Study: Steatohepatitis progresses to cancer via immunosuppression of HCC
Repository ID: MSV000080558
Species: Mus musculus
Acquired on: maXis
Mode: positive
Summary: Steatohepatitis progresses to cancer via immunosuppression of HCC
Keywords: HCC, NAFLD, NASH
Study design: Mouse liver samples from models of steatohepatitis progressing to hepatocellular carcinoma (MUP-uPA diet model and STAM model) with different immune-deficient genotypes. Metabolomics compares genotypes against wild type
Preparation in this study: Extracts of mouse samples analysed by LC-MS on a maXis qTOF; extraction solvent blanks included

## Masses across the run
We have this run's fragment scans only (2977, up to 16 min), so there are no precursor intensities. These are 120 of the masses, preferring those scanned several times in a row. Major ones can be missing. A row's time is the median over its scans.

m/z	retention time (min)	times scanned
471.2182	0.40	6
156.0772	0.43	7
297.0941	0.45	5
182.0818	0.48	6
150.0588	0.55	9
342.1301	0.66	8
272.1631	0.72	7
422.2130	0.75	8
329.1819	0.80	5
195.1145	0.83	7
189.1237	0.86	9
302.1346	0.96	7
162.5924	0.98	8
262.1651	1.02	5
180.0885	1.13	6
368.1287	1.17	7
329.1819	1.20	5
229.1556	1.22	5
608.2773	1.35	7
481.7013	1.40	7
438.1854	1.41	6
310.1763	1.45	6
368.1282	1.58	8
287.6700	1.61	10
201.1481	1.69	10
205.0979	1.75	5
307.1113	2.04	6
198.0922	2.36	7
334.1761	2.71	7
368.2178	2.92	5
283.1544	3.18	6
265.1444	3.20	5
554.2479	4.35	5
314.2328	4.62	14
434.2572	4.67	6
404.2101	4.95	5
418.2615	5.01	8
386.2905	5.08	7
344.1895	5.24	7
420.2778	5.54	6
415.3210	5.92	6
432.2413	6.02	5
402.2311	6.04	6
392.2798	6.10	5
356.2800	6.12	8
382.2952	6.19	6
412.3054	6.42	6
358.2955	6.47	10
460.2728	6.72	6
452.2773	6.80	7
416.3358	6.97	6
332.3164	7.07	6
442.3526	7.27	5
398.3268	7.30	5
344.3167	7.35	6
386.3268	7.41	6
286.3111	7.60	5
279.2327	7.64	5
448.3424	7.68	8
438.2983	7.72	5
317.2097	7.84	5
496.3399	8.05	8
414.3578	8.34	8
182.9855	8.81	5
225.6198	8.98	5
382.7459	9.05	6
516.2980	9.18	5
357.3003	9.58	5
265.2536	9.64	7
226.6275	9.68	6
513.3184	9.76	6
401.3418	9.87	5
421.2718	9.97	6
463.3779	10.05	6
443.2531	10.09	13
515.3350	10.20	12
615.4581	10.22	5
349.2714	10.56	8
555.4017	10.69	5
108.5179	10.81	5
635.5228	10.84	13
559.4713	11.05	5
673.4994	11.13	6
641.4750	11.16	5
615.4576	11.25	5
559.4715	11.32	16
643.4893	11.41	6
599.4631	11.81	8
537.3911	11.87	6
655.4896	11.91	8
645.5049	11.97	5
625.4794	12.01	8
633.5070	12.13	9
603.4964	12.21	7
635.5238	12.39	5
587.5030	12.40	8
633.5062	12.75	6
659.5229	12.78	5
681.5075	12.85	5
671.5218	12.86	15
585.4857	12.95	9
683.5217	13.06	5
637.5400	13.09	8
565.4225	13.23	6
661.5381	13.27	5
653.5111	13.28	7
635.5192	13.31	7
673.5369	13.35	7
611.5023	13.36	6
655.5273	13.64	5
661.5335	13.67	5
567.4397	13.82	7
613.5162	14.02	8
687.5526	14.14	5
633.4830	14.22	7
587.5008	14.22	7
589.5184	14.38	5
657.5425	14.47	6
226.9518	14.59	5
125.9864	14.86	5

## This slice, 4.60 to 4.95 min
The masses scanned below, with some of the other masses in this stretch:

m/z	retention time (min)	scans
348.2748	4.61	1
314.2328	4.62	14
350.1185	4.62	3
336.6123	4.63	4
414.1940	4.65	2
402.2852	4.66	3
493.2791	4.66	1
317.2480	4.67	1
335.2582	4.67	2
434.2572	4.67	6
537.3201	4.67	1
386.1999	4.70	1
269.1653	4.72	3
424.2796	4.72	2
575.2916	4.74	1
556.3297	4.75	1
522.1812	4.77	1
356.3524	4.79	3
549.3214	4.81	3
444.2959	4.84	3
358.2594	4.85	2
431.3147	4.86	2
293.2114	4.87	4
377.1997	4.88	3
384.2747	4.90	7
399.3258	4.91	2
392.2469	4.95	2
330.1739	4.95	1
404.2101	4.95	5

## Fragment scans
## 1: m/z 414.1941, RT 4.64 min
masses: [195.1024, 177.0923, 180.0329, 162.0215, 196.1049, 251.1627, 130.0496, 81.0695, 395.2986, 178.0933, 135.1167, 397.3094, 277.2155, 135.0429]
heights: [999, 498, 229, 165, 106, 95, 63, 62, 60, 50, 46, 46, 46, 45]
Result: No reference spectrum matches. Tentative formulas, best first: C20H32NO6S+ 0.42. Fragments with one fitting formula: 130.0496 C5H8NO3+, 81.0695 C6H9+.

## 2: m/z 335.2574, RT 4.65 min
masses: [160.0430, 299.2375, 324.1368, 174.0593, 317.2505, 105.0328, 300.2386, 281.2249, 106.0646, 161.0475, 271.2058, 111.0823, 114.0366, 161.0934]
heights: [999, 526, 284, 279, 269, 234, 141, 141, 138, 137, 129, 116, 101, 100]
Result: Likely formula C21H34O3 ([M+H]+, ion C21H35O3+). Much of the strong signal is not assigned to this ion.

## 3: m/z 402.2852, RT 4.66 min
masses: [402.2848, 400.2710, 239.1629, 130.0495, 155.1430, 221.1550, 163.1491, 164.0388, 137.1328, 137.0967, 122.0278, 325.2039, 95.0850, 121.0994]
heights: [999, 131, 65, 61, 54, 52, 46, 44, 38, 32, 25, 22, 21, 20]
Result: Likely formula C21H39NO6 ([M+H]+, ion C21H40NO6+).
Assigned peaks:
402.2848: C21H40NO6+ (precursor)
239.1629: C14H23O3+
221.1550: C14H21O2+
163.1491: C12H19+
155.1430: C10H19O+
137.1328: C10H17+
137.0967: C9H13O+
130.0495: C5H8NO3+
95.0850: C7H11+

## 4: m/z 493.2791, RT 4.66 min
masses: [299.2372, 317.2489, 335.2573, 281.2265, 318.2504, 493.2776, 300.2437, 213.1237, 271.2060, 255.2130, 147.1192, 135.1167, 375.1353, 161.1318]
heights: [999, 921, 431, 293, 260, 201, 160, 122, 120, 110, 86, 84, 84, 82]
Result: Best ion formula, uncertain: C27H41O8+.
Assigned peaks:
335.2573: C21H35O3+
317.2489: C21H33O2+
300.2437: C21H32O+•
299.2372: C21H31O+
281.2265: C21H29+
271.2060: C19H27O+
161.1318: C12H17+
135.1167: C10H15+

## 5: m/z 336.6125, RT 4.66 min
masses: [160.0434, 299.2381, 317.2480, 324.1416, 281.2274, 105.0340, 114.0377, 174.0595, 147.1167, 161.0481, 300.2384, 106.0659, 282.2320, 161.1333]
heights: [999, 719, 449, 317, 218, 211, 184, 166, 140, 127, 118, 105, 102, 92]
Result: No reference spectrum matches. Formula: undetermined. Fragments with one fitting formula: 106.0659 C7H8N+.

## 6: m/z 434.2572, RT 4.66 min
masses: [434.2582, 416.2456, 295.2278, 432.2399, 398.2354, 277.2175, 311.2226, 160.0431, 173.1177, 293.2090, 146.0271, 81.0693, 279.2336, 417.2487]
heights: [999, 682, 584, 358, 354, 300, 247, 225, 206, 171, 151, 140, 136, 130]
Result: Best ion formula, uncertain: C21H40NO6S+.
Assigned peaks:
434.2582: C21H40NO6S+ (precursor)
416.2456: C21H38NO5S+ (H2O lost)
398.2354: C21H36NO4S+ (2 H2O lost)
311.2226: C18H31O4+
295.2278: C18H31O3+
279.2336: C18H31O2+
277.2175: C18H29O2+
173.1177: C9H17O3+
160.0431: C6H10NO2S+
146.0271: C5H8NO2S+
81.0693: C6H9+

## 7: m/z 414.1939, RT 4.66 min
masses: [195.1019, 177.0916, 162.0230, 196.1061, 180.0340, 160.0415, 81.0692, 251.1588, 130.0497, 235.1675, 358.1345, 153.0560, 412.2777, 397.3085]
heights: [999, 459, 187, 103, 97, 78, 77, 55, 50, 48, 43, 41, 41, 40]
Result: Best ion formula, uncertain: C20H32NO6S+. This spectrum alone may not be enough to confirm it.
Assigned peaks:
358.1345: C16H24NO6S+ (C4H8 lost)
195.1019: C11H15O3+
177.0916: C11H13O2+
162.0230: C5H8NO3S+
130.0497: C5H8NO3+
81.0692: C6H9+
Ranked candidates for C20H31NO6S [M+H]+:
Cc1c(O)cc2c(c1C)OC(C)(CCCC(C)C(=O)NCCS(=O)(=O)O)CC2 (in silico), p=10%
not listed, p=90%

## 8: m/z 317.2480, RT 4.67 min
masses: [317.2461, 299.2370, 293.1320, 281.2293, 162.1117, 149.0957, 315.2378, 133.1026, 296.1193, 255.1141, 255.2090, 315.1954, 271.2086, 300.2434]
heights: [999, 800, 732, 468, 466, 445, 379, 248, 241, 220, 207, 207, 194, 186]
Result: Composition C21H33O2+; not identified further. Much of the strong signal is not assigned to this ion.

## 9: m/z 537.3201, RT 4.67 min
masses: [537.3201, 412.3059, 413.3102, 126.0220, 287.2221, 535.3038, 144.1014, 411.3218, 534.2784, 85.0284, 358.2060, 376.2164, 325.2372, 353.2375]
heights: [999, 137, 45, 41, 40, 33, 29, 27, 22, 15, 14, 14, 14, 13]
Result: Likely formula C25H48N2O8S ([M+H]+, ion C25H49N2O8S+).
Assigned peaks:
537.3201: C25H49N2O8S+ (precursor)
412.3059: C23H42NO5+
411.3218: C23H43N2O4+
376.2164: C18H34NO5S+
358.2060: C18H32NO4S+
353.2375: C17H37O5S+
325.2372: C19H33O4+
287.2221: C16H31O4+
144.1014: C7H14NO2+
126.0220: C2H8NO3S+
85.0284: C4H5O2+
Ranked candidates for C25H48N2O8S [M+H]+:
C[N+](C)(C)CC(CC(=O)[O-])OC(=O)CCCCCCCCCCCCCCC(=O)NCCS(=O)(=O)O (in silico), p=19%
not listed, p=81%

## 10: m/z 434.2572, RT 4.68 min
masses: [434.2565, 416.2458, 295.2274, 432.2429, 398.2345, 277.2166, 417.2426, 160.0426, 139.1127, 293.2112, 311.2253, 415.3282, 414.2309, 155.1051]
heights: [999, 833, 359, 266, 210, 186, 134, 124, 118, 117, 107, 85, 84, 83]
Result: Best ion formula, uncertain: C21H40NO6S+.
Assigned peaks:
434.2565: C21H40NO6S+ (precursor)
416.2458: C21H38NO5S+ (H2O lost)
398.2345: C21H36NO4S+ (2 H2O lost)
295.2274: C18H31O3+
293.2112: C18H29O3+
277.2166: C18H29O2+
160.0426: C6H10NO2S+
139.1127: C9H15O+

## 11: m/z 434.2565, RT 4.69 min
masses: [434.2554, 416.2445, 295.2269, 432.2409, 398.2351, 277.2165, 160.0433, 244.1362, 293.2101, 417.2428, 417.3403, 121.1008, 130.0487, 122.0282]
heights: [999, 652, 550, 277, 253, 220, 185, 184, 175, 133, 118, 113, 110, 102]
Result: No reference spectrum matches. Tentative formulas, best first: C21H40NO6S+ 0.61. Top candidate: [M+H]+ of C21H39NO6S. If C21H40NO6S+: fragment formulas: 416.2445 C21H38NO5S+, 398.2351 C21H36NO4S+, 295.2269 C18H31O3+, 293.2101 C18H29O3+, 277.2165 C18H29O2+, 244.1362 C12H22NO2S+, 160.0433 C6H10NO2S+, 122.0282 C3H8NO2S+, 121.1008 C9H13+. Neutral losses: H2O to 416.2445, 2 H2O to 398.2351.

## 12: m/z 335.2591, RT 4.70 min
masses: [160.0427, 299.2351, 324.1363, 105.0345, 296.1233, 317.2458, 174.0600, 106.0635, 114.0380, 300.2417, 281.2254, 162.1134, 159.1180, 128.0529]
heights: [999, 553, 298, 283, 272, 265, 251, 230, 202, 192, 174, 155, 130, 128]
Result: Likely formula C21H34O3 ([M+H]+, ion C21H35O3+). Much of the strong signal is not assigned to this ion.

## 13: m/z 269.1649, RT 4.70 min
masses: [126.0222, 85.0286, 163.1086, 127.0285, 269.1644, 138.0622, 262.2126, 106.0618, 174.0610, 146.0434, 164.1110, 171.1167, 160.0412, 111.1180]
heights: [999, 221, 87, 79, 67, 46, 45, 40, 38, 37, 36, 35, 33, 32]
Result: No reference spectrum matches. Tentative formulas, best first: C17H21N2O+ 0.75. Top candidate: [M+H]+ of C17H20N2O.

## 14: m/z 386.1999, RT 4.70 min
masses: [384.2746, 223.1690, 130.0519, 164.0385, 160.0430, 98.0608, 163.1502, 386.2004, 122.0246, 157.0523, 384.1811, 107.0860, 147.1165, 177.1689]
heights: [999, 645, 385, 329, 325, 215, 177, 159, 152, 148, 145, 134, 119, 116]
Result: Best ion formula, uncertain: C19H32NO5S+. Likely class: Carboxylic acids and derivatives.
Assigned peaks:
386.2004: C19H32NO5S+ (precursor)
223.1690: C14H23O2+
164.0385: C5H10NO3S+
160.0430: C6H10NO2S+
157.0523: C10H7NO+•
147.1165: C11H15+
122.0246: C6H4NO2+
107.0860: C8H11+
98.0608: C5H8NO+

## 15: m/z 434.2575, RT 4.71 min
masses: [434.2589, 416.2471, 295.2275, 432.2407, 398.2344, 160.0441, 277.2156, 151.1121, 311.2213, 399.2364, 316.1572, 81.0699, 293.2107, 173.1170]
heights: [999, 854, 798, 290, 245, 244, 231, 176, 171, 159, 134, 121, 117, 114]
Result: Best ion formula, uncertain: C21H40NO6S+.
Assigned peaks:
434.2589: C21H40NO6S+ (precursor)
416.2471: C21H38NO5S+ (H2O lost)
398.2344: C21H36NO4S+ (2 H2O lost)
316.1572: C15H26NO4S+
311.2213: C18H31O4+
295.2275: C18H31O3+
293.2107: C18H29O3+
277.2156: C18H29O2+
173.1170: C9H17O3+
151.1121: C10H15O+
81.0699: C6H9+

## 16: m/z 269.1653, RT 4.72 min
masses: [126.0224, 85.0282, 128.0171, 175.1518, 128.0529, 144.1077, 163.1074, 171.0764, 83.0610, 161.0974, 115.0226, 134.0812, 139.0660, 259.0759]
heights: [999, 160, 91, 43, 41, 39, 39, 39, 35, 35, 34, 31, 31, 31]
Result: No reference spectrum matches. Tentative formulas, best first: C17H21N2O+ 0.62. Top candidate: [M+H]+ of C17H20N2O.

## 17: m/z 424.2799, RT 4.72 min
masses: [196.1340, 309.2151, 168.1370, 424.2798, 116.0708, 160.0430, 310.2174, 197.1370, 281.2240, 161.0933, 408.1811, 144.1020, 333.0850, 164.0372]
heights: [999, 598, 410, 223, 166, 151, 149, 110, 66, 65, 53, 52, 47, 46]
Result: Likely formula C22H37N3O5 ([M+H]+, ion C22H38N3O5+).

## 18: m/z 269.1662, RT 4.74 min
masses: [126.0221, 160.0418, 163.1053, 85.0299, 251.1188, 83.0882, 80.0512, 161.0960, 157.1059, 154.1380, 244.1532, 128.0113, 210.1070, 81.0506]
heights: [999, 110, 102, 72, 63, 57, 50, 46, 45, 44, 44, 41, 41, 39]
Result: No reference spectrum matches. Tentative formulas, best first: C17H21N2O+ 0.09.

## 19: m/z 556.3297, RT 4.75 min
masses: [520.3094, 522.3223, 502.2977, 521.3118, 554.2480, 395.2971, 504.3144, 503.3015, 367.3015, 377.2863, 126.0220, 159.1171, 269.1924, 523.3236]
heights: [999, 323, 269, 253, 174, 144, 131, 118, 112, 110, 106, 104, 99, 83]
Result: Composition C29H50NO7S+; not identified further.
Assigned peaks:
520.3094: C29H46NO5S+ (2 H2O lost)
502.2977: C29H44NO4S+ (3 H2O lost)
269.1924: C16H29OS+
159.1171: C12H15+
126.0220: C2H8NO3S+

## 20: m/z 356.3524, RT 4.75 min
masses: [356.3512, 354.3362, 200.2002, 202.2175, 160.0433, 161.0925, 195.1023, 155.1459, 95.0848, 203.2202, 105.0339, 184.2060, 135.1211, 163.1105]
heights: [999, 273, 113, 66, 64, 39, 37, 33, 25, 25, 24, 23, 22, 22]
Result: Composition C22H46NO2+; not identified further.

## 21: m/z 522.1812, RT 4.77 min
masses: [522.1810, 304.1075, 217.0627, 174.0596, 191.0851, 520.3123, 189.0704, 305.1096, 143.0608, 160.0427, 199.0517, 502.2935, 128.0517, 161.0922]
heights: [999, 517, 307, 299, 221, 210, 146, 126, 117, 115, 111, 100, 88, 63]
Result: Best ion formula, uncertain: C26H28N5O5S+. This scan alone may not settle the call.
Assigned peaks:
522.1810: C26H28N5O5S+ (precursor)
199.0517: C11H7N2O2+
174.0596: C7H12NO2S+
161.0922: C6H13N2O3+
160.0427: C6H10NO2S+
143.0608: C9H7N2+
Ranked candidates for C26H27N5O5S [M+H]+:
Cc1cc(NS(=O)(=O)c2ccc(NC(=O)C(CC(C)C)N3C(=O)c4ccccc4C3=O)cc2)nc(C)n1, p=24%
not listed, p=76%

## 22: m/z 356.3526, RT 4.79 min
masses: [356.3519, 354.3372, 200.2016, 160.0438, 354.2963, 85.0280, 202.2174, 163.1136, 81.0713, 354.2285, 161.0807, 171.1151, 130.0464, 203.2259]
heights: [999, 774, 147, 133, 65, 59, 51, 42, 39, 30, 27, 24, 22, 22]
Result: Best ion formula, uncertain: C22H46NO2+.

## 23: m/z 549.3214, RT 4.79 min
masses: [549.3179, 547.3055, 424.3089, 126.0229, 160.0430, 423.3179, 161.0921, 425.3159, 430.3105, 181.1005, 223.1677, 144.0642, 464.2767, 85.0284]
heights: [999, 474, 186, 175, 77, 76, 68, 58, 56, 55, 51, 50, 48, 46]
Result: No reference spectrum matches. Formula: undetermined. Fragments with one fitting formula: 161.0921 C6H13N2O3+, 85.0284 C4H5O2+.

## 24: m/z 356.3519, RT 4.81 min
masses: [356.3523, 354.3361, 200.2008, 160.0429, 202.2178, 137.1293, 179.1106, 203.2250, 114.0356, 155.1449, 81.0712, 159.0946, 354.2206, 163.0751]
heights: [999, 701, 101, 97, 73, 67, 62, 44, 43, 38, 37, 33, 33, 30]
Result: Best ion formula, uncertain: C22H46NO2+.

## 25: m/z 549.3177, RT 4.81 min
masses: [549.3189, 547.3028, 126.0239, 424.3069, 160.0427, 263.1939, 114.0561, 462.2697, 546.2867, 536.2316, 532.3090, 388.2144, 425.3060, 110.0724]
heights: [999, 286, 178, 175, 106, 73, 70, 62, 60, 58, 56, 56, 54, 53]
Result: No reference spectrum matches. Formula: undetermined. Fragments with one fitting formula: 114.0561 C5H8NO2+.

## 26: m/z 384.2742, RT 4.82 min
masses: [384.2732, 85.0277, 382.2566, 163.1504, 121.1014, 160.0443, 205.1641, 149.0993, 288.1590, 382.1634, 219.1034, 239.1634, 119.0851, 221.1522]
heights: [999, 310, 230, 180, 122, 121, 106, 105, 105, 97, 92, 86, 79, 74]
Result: Best ion formula, uncertain: C21H38NO5+.

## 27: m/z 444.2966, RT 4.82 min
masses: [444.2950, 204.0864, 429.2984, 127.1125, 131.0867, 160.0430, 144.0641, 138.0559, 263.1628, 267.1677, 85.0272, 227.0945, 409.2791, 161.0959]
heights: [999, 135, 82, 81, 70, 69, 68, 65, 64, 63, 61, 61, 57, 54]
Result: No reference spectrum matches. Formula: undetermined. Fragments with one fitting formula: 138.0559 C7H8NO2+, 131.0867 C10H11+, 127.1125 C8H15O+.

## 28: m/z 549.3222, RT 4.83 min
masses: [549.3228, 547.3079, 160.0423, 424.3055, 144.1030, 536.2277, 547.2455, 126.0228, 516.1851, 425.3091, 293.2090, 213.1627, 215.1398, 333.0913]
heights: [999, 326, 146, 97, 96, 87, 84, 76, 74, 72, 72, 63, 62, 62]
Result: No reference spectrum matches. Formula: undetermined. Fragments with one fitting formula: 144.1030 C7H14NO2+.

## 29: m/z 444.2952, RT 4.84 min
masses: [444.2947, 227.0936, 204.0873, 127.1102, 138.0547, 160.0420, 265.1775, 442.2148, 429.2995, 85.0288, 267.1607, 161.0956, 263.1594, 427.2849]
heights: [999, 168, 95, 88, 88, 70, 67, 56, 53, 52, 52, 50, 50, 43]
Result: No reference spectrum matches. Formula: undetermined. Fragments with one fitting formula: 85.0288 C4H5O2+.

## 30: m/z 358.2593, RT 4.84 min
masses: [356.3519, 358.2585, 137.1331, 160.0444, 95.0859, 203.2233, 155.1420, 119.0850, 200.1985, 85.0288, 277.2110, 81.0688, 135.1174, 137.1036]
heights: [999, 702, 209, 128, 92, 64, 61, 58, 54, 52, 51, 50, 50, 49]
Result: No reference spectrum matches. Formula: undetermined. Fragments with one fitting formula: 137.1331 C10H17+, 119.0850 C9H11+, 95.0859 C7H11+, 85.0288 C4H5O2+.

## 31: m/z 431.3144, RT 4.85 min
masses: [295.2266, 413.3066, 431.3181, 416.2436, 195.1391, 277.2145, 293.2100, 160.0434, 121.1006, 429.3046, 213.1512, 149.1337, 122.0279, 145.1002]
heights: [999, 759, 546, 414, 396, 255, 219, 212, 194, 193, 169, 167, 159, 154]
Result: Best ion formula, uncertain: C27H43O4+.
Assigned peaks:
431.3181: C27H43O4+ (precursor)
413.3066: C27H41O3+ (H2O lost)
295.2266: C18H31O3+
293.2100: C18H29O3+
277.2145: C18H29O2+
195.1391: C12H19O2+
149.1337: C11H17+
121.1006: C9H13+

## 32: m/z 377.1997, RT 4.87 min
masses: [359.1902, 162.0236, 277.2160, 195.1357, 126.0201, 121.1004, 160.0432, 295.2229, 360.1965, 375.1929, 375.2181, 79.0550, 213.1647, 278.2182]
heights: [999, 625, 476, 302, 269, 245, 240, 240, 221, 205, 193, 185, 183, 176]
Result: Tentatively CNCC(O)c1ccc(Cl)c(C(=O)NCC23CC4CC(CC(C4)C2)C3)c1 (C21H29ClN2O2, [M+H]+). This scan alone may not settle the call.
Assigned peaks:
360.1965: C21H29ClN2O+•
359.1902: C21H28ClN2O+ (H2O lost)
277.2160: C18H29O2+ (C3HClN2 lost)
213.1647: C16H21+
162.0236: C10H7Cl+•
121.1004: C9H13+
79.0550: C6H7+
Ranked candidates for C21H29ClN2O2 [M+H]+:
CNCC(O)c1ccc(Cl)c(C(=O)NCC23CC4CC(CC(C4)C2)C3)c1, p=63%
not listed, p=37%

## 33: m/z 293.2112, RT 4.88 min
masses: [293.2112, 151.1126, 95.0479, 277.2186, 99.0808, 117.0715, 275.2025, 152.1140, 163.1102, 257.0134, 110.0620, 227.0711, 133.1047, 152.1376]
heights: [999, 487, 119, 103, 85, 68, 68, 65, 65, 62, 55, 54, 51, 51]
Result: Composition C18H29O3+; not identified further.

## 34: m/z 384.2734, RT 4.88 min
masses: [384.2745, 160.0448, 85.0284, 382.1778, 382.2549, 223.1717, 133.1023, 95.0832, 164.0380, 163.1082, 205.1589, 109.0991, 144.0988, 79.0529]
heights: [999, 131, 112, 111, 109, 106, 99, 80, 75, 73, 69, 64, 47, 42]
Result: Best ion formula, uncertain: C21H38NO5+.

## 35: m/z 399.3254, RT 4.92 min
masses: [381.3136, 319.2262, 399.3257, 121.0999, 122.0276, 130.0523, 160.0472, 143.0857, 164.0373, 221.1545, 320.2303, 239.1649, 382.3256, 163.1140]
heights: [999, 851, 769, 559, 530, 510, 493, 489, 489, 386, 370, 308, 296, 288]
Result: Composition C27H43O2+; not identified further. Much of the strong signal is not assigned to this ion.

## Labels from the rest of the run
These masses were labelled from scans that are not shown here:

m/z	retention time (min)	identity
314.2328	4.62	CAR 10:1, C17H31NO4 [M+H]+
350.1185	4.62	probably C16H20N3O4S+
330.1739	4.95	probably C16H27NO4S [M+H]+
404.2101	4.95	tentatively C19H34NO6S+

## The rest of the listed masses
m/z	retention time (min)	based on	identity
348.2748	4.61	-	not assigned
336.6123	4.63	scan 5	not assigned
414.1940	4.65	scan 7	tentatively C20H32NO6S+
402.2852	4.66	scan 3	probably C21H39NO6 [M+H]+
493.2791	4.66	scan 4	tentatively C27H41O8+
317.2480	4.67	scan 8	probably C21H33O2+ (the spectrum may be mixed)
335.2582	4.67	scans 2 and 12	probably C21H34O3 [M+H]+ (the spectrum may be mixed)
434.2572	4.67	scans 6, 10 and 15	tentatively C21H40NO6S+
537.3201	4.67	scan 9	probably C25H48N2O8S [M+H]+
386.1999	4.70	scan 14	tentatively C19H32NO5S+
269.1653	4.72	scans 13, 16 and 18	not assigned
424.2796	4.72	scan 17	probably C22H37N3O5 [M+H]+
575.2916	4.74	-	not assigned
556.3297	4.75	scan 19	C29H50NO7S+
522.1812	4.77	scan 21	tentatively C26H28N5O5S+
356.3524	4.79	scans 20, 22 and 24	probably C22H46NO2+
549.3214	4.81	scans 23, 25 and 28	not assigned
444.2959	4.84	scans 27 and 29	not assigned
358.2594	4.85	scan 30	not assigned
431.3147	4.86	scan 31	tentatively C27H43O4+
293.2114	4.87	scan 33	probably C18H29O3+
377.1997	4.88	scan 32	tentatively CNCC(O)c1ccc(Cl)c(C(=O)NCC23CC4CC(CC(C4)C2)C3)c1, C21H29ClN2O2 [M+H]+
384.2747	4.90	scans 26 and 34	tentatively C21H38NO5+
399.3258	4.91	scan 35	probably C27H43O2+ (the spectrum may be mixed)
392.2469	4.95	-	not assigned